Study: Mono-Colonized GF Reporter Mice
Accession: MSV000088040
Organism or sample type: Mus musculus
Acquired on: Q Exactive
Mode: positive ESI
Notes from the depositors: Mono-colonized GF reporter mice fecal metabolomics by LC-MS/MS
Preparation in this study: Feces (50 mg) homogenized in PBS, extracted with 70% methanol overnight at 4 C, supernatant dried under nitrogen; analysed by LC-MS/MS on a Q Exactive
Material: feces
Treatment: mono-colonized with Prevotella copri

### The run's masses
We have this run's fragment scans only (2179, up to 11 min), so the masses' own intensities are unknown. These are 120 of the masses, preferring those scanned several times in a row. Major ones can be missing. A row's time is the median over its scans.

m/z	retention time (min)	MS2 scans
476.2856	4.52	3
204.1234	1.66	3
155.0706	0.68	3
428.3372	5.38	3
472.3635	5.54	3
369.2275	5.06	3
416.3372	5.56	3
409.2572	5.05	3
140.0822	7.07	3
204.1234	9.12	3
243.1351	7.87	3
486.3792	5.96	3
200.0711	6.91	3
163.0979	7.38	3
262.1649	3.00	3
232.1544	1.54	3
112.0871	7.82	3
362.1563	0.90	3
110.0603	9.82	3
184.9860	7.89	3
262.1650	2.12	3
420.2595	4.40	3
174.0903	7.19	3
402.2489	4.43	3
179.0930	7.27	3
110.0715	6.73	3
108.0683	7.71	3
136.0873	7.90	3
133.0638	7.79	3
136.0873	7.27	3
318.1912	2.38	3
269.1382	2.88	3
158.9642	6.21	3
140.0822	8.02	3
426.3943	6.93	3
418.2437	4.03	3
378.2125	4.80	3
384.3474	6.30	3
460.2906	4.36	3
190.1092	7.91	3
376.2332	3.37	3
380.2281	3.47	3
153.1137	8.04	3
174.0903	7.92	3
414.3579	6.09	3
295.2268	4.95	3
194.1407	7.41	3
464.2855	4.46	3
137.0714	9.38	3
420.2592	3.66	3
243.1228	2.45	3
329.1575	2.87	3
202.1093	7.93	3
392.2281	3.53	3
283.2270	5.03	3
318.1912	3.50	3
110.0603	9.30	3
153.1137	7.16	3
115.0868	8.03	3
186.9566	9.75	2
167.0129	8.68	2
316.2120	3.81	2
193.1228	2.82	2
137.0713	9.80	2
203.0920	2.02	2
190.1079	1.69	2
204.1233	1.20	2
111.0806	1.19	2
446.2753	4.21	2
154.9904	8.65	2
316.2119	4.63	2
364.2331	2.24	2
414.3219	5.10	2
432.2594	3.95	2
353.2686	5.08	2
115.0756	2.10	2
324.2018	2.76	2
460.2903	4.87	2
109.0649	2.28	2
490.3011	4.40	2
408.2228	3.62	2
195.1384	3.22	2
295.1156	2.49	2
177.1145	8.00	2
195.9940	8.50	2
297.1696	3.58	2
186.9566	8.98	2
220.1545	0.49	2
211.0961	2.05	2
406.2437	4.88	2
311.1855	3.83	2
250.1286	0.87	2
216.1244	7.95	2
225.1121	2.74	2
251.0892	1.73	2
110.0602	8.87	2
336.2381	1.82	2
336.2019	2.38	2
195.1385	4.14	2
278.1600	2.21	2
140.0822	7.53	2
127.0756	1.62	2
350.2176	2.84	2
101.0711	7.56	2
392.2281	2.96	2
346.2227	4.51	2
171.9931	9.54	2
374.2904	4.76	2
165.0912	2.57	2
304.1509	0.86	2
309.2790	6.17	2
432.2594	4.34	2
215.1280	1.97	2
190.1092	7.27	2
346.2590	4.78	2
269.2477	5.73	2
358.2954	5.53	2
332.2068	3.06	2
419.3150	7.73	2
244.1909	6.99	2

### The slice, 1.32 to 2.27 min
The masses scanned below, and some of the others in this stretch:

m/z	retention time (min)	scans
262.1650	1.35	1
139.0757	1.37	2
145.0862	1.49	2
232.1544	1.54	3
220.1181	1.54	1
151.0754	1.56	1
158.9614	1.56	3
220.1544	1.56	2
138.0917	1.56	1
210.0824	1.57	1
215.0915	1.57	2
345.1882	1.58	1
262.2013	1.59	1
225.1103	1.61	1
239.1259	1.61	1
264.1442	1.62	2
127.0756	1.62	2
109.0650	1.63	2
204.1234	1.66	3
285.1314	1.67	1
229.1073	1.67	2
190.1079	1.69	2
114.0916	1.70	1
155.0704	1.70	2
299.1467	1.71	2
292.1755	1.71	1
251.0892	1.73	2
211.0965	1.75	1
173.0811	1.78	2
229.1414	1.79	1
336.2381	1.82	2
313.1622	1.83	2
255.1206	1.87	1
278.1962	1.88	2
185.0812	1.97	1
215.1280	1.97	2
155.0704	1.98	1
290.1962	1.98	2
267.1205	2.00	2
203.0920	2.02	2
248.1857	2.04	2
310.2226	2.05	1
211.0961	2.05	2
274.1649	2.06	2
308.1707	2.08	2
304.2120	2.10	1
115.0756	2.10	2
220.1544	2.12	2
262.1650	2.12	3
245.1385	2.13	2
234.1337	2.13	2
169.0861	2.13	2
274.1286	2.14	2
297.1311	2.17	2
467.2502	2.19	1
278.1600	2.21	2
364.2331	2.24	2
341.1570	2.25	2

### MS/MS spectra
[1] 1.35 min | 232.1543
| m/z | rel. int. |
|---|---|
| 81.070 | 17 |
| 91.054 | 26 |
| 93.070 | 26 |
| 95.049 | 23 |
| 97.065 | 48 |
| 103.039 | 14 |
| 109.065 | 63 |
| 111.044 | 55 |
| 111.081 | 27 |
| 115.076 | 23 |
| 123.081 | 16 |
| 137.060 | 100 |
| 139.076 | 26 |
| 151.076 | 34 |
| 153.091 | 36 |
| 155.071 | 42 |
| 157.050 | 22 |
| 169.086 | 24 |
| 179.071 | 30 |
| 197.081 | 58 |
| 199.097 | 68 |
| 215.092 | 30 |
C11H22NO4+; most likely C11H18O4 as [M+NH4]+. No structure assigned. Estimated probability 0.86.
Peak formulas, by exact mass: 81.070 C6H9+; 91.054 C7H7+; 93.070 C7H9+; 95.049 C6H7O+; 97.065 C6H9O+; 103.039 C4H7O3+; 109.065 C7H9O+; 111.044 C6H7O2+; 111.081 C7H11O+; 115.076 C6H11O2+; 137.060 C8H9O2+; 139.076 C8H11O2+; 151.076 C9H11O2+; 153.091 C9H13O2+; 155.071 C8H11O3+; 169.086 C9H13O3+

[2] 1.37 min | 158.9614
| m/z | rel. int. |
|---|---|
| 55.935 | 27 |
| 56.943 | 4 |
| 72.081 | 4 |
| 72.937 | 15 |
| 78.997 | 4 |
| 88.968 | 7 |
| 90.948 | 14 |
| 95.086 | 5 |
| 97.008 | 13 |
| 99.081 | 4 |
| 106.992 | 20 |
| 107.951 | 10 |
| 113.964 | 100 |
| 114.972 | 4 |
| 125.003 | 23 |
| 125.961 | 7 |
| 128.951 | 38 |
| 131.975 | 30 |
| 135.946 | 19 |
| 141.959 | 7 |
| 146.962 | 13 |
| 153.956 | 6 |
Likely salt cluster ion. Estimated probability 0.80.

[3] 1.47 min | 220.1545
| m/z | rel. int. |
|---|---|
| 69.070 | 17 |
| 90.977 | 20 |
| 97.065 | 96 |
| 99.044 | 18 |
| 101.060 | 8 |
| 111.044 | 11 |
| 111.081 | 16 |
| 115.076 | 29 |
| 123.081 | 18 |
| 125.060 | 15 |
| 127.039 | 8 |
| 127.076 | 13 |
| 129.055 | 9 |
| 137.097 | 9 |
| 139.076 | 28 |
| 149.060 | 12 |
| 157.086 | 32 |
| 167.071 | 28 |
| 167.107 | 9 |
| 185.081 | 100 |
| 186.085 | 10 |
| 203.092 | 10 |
Best ion formula, uncertain: C10H22NO4+. Estimated probability 0.83.
Peak formulas, by exact mass: 69.070 C5H9+; 97.065 C6H9O+; 99.044 C5H7O2+; 101.060 C5H9O2+; 111.044 C6H7O2+; 111.081 C7H11O+; 115.076 C6H11O2+; 125.060 C7H9O2+; 127.076 C7H11O2+; 139.076 C8H11O2+; 157.086 C8H13O3+; 167.107 C10H15O2+ (2 H2O + NH3 lost)

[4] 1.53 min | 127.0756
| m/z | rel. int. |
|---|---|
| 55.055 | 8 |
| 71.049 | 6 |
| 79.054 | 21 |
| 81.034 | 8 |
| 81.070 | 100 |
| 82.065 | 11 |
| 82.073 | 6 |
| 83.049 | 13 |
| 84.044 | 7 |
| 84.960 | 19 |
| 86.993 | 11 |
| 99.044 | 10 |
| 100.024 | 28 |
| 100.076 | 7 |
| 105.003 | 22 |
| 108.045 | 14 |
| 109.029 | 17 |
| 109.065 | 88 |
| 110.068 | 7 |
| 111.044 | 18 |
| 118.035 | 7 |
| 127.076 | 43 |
C7H11O2+; most likely C7H10O2 as [M+H]+. No structure assigned. Estimated probability 0.86.
Peak formulas, by exact mass: 55.055 C4H7+ (C3H4O2 lost); 71.049 C4H7O+ (C3H4O lost); 79.054 C6H7+ (CH4O2 lost); 81.034 C5H5O+ (C2H6O lost); 81.070 C6H9+ (CH2O2 lost); 83.049 C5H7O+ (C2H4O lost); 99.044 C5H7O2+ (C2H4 lost); 109.065 C7H9O+ (H2O lost); 111.044 C6H7O2+ (CH4 lost); 127.076 precursor

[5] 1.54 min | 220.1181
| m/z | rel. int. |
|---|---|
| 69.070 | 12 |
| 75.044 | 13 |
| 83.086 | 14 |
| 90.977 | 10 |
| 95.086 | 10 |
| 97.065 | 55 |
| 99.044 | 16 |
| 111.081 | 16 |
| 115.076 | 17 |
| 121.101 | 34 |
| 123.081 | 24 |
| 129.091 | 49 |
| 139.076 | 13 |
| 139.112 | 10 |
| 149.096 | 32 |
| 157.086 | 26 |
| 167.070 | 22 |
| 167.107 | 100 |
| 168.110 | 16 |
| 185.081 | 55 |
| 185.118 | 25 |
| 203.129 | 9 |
C9H18NO5+; most likely C9H14O5 as [M+NH4]+. No structure assigned. Estimated probability 0.94.
Peak formulas, by exact mass: 69.070 C5H9+; 75.044 C3H7O2+; 83.086 C6H11+; 95.086 C7H11+; 97.065 C6H9O+; 99.044 C5H7O2+; 111.081 C7H11O+; 115.076 C6H11O2+; 129.091 C7H13O2+ (C2H5NO3 lost); 139.076 C8H11O2+; 157.086 C8H13O3+ (CH5NO2 lost); 167.070 C9H11O3+ (2 H2O + NH3 lost); 185.081 C9H13O4+ (H2O + NH3 lost)

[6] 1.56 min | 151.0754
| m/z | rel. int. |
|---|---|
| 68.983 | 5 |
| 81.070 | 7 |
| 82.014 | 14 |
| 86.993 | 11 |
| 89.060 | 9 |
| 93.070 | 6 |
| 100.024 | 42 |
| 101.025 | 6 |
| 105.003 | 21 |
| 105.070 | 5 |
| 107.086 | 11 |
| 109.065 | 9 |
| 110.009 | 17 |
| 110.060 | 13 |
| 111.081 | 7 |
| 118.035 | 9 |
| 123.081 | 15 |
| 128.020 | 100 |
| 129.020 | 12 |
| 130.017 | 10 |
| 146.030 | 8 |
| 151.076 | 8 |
The ion is C9H11O2+. Some main peaks are unassigned, so the spectrum may be mixed.

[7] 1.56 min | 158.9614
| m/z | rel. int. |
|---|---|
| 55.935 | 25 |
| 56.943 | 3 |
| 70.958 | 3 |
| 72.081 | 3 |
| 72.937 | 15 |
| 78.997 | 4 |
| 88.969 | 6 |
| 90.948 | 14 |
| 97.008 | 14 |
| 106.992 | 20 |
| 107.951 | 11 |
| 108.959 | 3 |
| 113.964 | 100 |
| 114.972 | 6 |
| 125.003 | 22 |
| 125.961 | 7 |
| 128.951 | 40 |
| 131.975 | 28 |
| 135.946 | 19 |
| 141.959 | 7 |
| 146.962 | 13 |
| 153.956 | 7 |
Likely salt cluster ion. Estimated probability 0.80.

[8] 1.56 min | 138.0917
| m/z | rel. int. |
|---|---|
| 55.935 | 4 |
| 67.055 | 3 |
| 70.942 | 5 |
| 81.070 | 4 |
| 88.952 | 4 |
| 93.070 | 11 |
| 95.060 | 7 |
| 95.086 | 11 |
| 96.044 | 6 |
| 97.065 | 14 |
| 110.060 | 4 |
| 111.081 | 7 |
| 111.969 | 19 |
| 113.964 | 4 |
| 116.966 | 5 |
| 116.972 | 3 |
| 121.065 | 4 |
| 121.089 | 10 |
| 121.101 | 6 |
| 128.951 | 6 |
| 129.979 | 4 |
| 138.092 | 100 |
Best ion formula, uncertain: C8H12NO+. This spectrum alone may not be enough to confirm it. Estimated probability 0.79.
Peak formulas, by exact mass: 67.055 C5H7+ (C3H5NO lost); 81.070 C6H9+ (C2H3NO lost); 93.070 C7H9+ (CH3NO lost); 95.086 C7H11+ (HNCO lost); 96.044 C5H6NO+ (C3H6 lost); 97.065 C6H9O+ (C2H3N lost); 110.060 C6H8NO+ (C2H4 lost); 111.081 C7H11O+ (HCN lost); 121.065 C8H9O+ (NH3 lost); 138.092 precursor

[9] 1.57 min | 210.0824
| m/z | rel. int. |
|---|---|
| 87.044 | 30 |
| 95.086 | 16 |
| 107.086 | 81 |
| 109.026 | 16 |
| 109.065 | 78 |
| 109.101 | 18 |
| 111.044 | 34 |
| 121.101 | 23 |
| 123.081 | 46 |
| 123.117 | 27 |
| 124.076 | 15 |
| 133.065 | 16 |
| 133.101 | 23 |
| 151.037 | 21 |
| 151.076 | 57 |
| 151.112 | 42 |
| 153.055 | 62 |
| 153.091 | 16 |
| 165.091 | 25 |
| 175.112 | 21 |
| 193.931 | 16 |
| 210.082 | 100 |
By mass alone: 133.101 C10H13+.

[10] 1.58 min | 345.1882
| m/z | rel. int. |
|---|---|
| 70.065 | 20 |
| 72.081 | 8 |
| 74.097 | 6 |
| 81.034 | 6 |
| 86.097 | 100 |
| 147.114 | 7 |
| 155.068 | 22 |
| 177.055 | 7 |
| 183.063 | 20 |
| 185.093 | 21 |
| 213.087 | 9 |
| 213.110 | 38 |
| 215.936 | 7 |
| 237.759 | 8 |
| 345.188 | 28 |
By mass alone: 86.097 C5H12N+, 81.034 C5H5O+, 74.097 C4H12N+, 72.081 C4H10N+, 70.065 C4H8N+. Commonly read as 86.097 (leucine or isoleucine immonium), 70.065 (proline immonium), though other structures fit.

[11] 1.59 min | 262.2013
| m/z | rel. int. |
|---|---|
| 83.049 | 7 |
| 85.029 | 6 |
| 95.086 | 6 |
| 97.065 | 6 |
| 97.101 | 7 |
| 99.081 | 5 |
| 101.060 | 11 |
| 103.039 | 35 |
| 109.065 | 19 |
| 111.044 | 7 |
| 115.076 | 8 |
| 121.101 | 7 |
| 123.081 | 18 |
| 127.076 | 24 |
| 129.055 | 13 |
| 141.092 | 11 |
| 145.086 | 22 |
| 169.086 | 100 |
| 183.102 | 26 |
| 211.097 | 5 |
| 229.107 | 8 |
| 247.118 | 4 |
Best ion formula, uncertain: C13H28NO4+. This spectrum alone may not be enough to confirm it. Estimated probability 0.69.
Peak formulas, by exact mass: 83.049 C5H7O+; 85.029 C4H5O2+; 95.086 C7H11+; 97.065 C6H9O+; 97.101 C7H13+; 99.081 C6H11O+; 101.060 C5H9O2+; 103.039 C4H7O3+; 109.065 C7H9O+; 111.044 C6H7O2+; 115.076 C6H11O2+; 127.076 C7H11O2+; 129.055 C6H9O3+; 141.092 C8H13O2+; 145.086 C7H13O3+

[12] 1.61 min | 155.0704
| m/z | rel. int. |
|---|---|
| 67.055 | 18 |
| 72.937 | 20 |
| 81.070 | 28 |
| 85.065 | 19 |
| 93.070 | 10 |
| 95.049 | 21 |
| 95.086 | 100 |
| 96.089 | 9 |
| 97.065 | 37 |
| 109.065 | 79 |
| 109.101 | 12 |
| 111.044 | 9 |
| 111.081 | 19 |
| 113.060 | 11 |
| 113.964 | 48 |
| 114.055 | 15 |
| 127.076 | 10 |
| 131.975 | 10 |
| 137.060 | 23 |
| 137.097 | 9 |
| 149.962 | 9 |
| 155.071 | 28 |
C8H11O3+; most likely C8H10O3 as [M+H]+. No structure assigned. Estimated probability 0.74.
Peak formulas, by exact mass: 67.055 C5H7+ (C3H4O3 lost); 81.070 C6H9+ (C2H2O3 lost); 85.065 C5H9O+ (C3H2O2 lost); 93.070 C7H9+ (CH2O3 lost); 95.049 C6H7O+ (C2H4O2 lost); 97.065 C6H9O+ (C2H2O2 lost); 109.065 C7H9O+ (CH2O2 lost); 111.044 C6H7O2+ (C2H4O lost); 111.081 C7H11O+ (CO2 lost); 113.060 C6H9O2+ (C2H2O lost); 127.076 C7H11O2+ (CO lost); 137.060 C8H9O2+ (H2O lost); 155.071 precursor

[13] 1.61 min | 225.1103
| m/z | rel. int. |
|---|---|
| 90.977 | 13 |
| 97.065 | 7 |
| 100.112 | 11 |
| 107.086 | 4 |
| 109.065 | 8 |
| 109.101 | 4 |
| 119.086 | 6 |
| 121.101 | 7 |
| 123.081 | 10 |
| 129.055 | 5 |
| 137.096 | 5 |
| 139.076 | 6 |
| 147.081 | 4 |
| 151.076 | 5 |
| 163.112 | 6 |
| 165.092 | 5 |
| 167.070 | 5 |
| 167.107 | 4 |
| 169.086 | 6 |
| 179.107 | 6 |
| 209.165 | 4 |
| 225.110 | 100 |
By mass alone: 129.055 C6H9O3+, 109.101 C8H13+, 107.086 C8H11+, 97.065 C6H9O+.

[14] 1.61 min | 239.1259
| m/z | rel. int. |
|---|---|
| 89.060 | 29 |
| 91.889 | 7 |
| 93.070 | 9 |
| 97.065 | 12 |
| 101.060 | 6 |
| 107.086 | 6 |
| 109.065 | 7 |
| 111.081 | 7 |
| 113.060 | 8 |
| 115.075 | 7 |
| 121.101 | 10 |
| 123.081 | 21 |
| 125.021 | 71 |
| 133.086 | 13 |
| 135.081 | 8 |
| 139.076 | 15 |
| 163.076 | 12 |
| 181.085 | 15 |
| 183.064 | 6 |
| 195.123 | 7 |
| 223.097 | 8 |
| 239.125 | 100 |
C11H20NaO4+; most likely C11H20O4 as [M+Na]+. No structure assigned. Estimated probability 0.77.
Peak formulas, by exact mass: 89.060 C4H9O2+; 93.070 C7H9+; 97.065 C6H9O+; 101.060 C5H9O2+; 107.086 C8H11+; 109.065 C7H9O+; 111.081 C7H11O+; 113.060 C6H9O2+; 115.075 C6H11O2+; 125.021 C4H6NaO3+; 133.086 C6H13O3+; 135.081 C9H11O+; 139.076 C8H11O2+; 183.064 C7H12NaO4+ (C4H8 lost); 239.125 precursor

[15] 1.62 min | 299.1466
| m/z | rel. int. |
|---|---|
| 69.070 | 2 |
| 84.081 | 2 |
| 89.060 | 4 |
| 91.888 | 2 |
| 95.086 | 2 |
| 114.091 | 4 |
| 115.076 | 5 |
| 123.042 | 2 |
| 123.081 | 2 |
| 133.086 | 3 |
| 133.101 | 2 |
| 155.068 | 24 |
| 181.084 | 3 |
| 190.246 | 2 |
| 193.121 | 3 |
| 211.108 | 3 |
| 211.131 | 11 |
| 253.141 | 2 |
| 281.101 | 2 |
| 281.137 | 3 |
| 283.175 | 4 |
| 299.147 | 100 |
Best ion formula, uncertain: C13H24NaO6+. A better scan would help confirm this. Estimated probability 0.71.
Peak formulas, by exact mass: 69.070 C5H9+; 89.060 C4H9O2+; 95.086 C7H11+; 115.076 C6H11O2+; 123.042 C5H8NaO2+; 133.086 C6H13O3+; 133.101 C10H13+; 155.068 C6H12NaO3+; 181.084 C8H14NaO3+; 193.121 C10H18NaO2+; 211.131 C10H20NaO3+ (C3H4O3 lost); 253.141 C12H22NaO4+ (CH2O2 lost); 281.137 C13H22NaO5+ (H2O lost); 299.147 precursor

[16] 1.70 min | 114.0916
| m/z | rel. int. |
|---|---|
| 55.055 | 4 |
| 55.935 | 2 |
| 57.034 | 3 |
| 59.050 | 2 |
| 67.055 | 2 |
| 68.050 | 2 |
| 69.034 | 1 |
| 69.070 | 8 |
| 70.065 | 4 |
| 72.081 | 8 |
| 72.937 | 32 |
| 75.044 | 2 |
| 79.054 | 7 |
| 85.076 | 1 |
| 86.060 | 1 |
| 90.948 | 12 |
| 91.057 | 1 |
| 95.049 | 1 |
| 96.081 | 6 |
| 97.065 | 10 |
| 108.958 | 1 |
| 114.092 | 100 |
C6H12NO+; most likely C6H11NO as [M+H]+. No structure assigned. Estimated probability 0.78.
Peak formulas, by exact mass: 55.055 C4H7+ (C2H5NO lost); 57.034 C3H5O+ (C3H7N lost); 59.050 C3H7O+ (C3H5N lost); 67.055 C5H7+ (CH5NO lost); 68.050 C4H6N+ (C2H6O lost); 69.070 C5H9+ (CH3NO lost); 70.065 C4H8N+ (C2H4O lost); 72.081 C4H10N+ (C2H2O lost); 79.054 C6H7+ (H2O + NH3 lost); 86.060 C4H8NO+ (C2H4 lost); 96.081 C6H10N+ (H2O lost); 97.065 C6H9O+ (NH3 lost); 114.092 precursor
Structure candidates for C6H11NO [M+H]+, most likely first: 0.26 Caprolactam, OC1=NCCCCC1; 0.05 3-iminohexan-2-one, CCCC(=N)C(C)=O; 0.69 not listed

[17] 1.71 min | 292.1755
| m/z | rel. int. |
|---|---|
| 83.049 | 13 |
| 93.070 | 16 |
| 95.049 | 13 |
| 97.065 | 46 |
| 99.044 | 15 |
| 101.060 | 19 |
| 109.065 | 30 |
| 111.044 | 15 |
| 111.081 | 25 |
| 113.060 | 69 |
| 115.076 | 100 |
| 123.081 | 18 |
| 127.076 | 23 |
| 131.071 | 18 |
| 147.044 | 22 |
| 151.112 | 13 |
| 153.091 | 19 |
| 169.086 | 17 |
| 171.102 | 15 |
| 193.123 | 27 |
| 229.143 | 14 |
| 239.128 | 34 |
Best ion formula, uncertain: C13H26NO6+. Estimated probability 0.82.
Peak formulas, by exact mass: 83.049 C5H7O+; 93.070 C7H9+; 95.049 C6H7O+; 97.065 C6H9O+; 99.044 C5H7O2+; 101.060 C5H9O2+; 109.065 C7H9O+; 111.044 C6H7O2+; 111.081 C7H11O+; 113.060 C6H9O2+; 115.076 C6H11O2+; 127.076 C7H11O2+; 131.071 C6H11O3+; 147.044 C9H7O2+; 151.112 C10H15O+; 153.091 C9H13O2+; 171.102 C9H15O3+; 193.123 C12H17O2+; 229.143 C12H21O4+ (CH5NO2 lost); 239.128 C13H19O4+ (2 H2O + NH3 lost)

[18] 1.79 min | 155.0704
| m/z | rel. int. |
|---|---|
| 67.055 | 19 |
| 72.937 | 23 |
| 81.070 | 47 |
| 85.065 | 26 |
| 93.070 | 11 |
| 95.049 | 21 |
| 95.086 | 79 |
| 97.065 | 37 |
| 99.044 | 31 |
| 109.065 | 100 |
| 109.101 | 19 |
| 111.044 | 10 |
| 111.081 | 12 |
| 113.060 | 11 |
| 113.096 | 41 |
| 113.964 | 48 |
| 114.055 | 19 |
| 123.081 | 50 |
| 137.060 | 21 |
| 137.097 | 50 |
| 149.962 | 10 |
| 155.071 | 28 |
The ion is C8H11O3+. May be an in-source fragment. Estimated probability 1.00.
Peak formulas, by exact mass: 67.055 C5H7+ (C3H4O3 lost); 81.070 C6H9+ (C2H2O3 lost); 85.065 C5H9O+ (C3H2O2 lost); 93.070 C7H9+ (CH2O3 lost); 95.049 C6H7O+ (C2H4O2 lost); 97.065 C6H9O+ (C2H2O2 lost); 99.044 C5H7O2+ (C3H4O lost); 109.065 C7H9O+ (CH2O2 lost); 111.044 C6H7O2+ (C2H4O lost); 111.081 C7H11O+ (CO2 lost); 113.060 C6H9O2+ (C2H2O lost); 137.060 C8H9O2+ (H2O lost); 155.071 precursor

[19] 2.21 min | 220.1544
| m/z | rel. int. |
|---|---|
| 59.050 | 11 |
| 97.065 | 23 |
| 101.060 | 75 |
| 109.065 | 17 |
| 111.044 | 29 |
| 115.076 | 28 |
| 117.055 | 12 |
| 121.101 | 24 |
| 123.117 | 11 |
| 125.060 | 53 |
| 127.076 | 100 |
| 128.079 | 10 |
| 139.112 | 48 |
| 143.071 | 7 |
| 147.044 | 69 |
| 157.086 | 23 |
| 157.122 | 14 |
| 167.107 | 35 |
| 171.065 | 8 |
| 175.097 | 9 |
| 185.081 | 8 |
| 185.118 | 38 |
C10H22NO4+; most likely C10H18O4 as [M+NH4]+. No structure assigned. Estimated probability 0.99.
Peak formulas, by exact mass: 59.050 C3H7O+; 97.065 C6H9O+; 101.060 C5H9O2+; 109.065 C7H9O+; 111.044 C6H7O2+; 115.076 C6H11O2+; 117.055 C5H9O3+; 123.117 C9H15+; 125.060 C7H9O2+; 127.076 C7H11O2+; 139.112 C9H15O+; 143.071 C7H11O3+; 157.086 C8H13O3+; 157.122 C9H17O2+ (CH5NO2 lost); 167.107 C10H15O2+ (2 H2O + NH3 lost); 175.097 C8H15O4+ (C2H7N lost); 185.118 C10H17O3+ (H2O + NH3 lost)

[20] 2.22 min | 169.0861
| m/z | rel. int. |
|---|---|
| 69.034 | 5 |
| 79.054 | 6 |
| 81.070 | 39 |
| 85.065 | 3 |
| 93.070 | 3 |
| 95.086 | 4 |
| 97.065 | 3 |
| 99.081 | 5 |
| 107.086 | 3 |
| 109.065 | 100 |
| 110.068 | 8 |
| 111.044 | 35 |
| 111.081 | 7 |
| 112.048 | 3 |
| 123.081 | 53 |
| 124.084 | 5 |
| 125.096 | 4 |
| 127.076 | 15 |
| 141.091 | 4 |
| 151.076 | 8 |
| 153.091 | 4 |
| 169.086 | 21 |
The ion is C9H13O3+. Estimated probability 1.00.
Peak formulas, by exact mass: 69.034 C4H5O+; 79.054 C6H7+ (C3H6O3 lost); 81.070 C6H9+ (C3H4O3 lost); 99.081 C6H11O+ (C3H2O2 lost); 109.065 C7H9O+ (C2H4O2 lost); 111.044 C6H7O2+ (C3H6O lost); 111.081 C7H11O+ (C2H2O2 lost); 127.076 C7H11O2+ (C2H2O lost); 151.076 C9H11O2+ (H2O lost); 169.086 precursor

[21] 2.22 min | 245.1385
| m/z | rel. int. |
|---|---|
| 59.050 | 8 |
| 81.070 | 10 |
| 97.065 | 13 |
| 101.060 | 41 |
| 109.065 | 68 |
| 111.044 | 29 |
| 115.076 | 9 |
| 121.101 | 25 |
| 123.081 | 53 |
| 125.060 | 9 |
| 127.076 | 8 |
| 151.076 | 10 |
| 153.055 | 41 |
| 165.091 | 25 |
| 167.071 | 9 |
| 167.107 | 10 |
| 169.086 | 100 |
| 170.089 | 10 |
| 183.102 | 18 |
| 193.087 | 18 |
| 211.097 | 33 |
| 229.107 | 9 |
C12H21O5+; most likely C12H20O5 as [M+H]+. No structure assigned. Estimated probability 0.90.
Peak formulas, by exact mass: 59.050 C3H7O+; 81.070 C6H9+; 97.065 C6H9O+; 101.060 C5H9O2+; 109.065 C7H9O+; 111.044 C6H7O2+; 115.076 C6H11O2+; 125.060 C7H9O2+; 127.076 C7H11O2+; 151.076 C9H11O2+; 165.091 C10H13O2+; 167.071 C9H11O3+; 167.107 C10H15O2+ (C2H6O3 lost); 169.086 C9H13O3+ (C3H8O2 lost); 183.102 C10H15O3+ (C2H6O2 lost); 193.087 C11H13O3+; 211.097 C11H15O4+; 229.107 C11H17O5+ (CH4 lost)

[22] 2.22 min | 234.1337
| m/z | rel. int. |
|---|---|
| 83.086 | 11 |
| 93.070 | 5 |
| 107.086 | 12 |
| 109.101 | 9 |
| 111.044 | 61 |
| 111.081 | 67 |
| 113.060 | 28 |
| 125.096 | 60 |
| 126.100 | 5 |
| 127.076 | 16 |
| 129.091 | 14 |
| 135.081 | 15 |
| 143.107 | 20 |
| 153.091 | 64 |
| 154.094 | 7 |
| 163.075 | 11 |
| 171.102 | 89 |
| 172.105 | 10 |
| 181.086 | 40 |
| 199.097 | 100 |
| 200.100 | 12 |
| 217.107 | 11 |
The ion is C10H20NO5+. Estimated probability 1.00.
Peak formulas, by exact mass: 83.086 C6H11+; 93.070 C7H9+; 107.086 C8H11+; 109.101 C8H13+; 111.044 C6H7O2+; 111.081 C7H11O+; 113.060 C6H9O2+; 127.076 C7H11O2+; 129.091 C7H13O2+; 135.081 C9H11O+; 143.107 C8H15O2+ (C2H5NO3 lost); 153.091 C9H13O2+; 163.075 C10H11O2+; 171.102 C9H15O3+ (CH5NO2 lost); 181.086 C10H13O3+ (2 H2O + NH3 lost); 199.097 C10H15O4+ (H2O + NH3 lost); 217.107 C10H17O5+ (NH3 lost)

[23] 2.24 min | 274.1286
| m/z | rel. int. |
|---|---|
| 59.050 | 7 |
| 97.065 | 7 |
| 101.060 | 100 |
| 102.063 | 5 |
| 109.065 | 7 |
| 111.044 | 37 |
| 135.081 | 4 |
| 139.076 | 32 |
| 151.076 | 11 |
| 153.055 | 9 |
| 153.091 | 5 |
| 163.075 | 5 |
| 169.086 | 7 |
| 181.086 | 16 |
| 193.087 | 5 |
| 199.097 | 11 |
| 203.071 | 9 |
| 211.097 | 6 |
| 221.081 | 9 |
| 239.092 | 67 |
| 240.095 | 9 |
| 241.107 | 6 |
The ion is C12H20NO6+. Estimated probability 0.99.
Peak formulas, by exact mass: 59.050 C3H7O+; 97.065 C6H9O+; 101.060 C5H9O2+; 109.065 C7H9O+; 111.044 C6H7O2+; 135.081 C9H11O+; 139.076 C8H11O2+; 151.076 C9H11O2+; 153.055 C8H9O3+; 153.091 C9H13O2+; 163.075 C10H11O2+; 169.086 C9H13O3+; 181.086 C10H13O3+ (C2H7NO3 lost); 193.087 C11H13O3+; 199.097 C10H15O4+ (C2H5NO2 lost); 203.071 C12H11O3+; 211.097 C11H15O4+ (CH5NO2 lost); 221.081 C12H13O4+ (2 H2O + NH3 lost); 239.092 C12H15O5+ (H2O + NH3 lost)

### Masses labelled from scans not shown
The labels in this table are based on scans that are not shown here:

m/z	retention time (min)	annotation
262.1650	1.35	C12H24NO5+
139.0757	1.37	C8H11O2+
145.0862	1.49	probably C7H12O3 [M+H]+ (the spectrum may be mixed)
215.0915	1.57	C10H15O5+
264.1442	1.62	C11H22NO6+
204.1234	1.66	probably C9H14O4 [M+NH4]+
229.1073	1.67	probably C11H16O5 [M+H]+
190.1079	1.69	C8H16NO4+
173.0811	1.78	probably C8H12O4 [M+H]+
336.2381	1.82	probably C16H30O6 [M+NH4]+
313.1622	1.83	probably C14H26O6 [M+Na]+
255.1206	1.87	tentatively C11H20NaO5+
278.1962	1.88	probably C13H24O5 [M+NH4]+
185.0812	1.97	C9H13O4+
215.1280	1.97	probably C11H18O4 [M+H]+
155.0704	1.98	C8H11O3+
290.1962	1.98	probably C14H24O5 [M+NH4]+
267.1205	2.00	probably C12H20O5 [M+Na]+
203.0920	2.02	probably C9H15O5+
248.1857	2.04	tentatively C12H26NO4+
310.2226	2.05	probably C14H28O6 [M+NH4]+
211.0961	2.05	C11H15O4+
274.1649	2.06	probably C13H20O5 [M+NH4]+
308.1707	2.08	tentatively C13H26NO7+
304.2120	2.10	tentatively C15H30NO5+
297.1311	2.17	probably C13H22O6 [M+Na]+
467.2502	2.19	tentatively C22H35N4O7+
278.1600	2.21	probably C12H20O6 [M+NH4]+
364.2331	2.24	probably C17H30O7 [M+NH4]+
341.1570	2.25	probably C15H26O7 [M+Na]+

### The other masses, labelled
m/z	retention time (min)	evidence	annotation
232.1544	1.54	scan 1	probably C11H18O4 [M+NH4]+
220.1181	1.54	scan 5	probably C9H14O5 [M+NH4]+
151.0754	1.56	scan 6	probably C9H11O2+ (the spectrum may be mixed)
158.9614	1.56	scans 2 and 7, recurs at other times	probably a salt cluster ion (perhaps background, or a peak's tail)
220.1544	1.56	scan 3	tentatively C10H22NO4+
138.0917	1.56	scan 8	tentatively C8H12NO+
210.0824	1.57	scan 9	unknown
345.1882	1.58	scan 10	unknown
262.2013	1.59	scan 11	tentatively C13H28NO4+
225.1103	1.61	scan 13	unknown
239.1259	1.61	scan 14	probably C11H20O4 [M+Na]+
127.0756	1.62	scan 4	probably C7H10O2 [M+H]+
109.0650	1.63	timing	probably [M+H-H2O]+ of the molecule that gives 127.0756 (C7H10O2)
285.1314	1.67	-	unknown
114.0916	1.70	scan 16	probably C6H11NO [M+H]+
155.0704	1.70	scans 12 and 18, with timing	probably [M+H-H2O]+ of the molecule that gives 173.0811 (C8H12O4)
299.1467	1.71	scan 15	tentatively C13H24NaO6+
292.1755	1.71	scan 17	tentatively C13H26NO6+
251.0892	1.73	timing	probably [M+Na]+ of the molecule that gives 229.1073 (C11H16O5)
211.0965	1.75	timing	probably [M+H-H2O]+ of the molecule that gives 229.1073 (C11H16O5)
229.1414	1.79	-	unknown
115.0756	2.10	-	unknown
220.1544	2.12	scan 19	probably C10H18O4 [M+NH4]+
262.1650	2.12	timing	probably [M+NH4]+ of the molecule that gives 245.1385 (C12H20O5)
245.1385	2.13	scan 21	probably C12H20O5 [M+H]+
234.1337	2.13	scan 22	C10H20NO5+
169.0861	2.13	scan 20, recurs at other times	C9H13O3+ (perhaps background, or a peak's tail)
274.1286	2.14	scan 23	C12H20NO6+

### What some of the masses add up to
- At 1.62 min, 2 masses probably come from one molecule, C7H10O2: 127.0756 [M+H]+ and 109.0650 [M+H-H2O]+.
- At 1.67 min, 3 masses probably come from one molecule, C11H16O5: 229.1073 [M+H]+, 251.0892 [M+Na]+ and 211.0965 [M+H-H2O]+.
- At 1.78 min, 2 masses probably come from one molecule, C8H12O4: 173.0811 [M+H]+ and 155.0704 [M+H-H2O]+.
- At 2.13 min, 2 masses probably come from one molecule, C12H20O5: 245.1385 [M+H]+ and 262.1650 [M+NH4]+.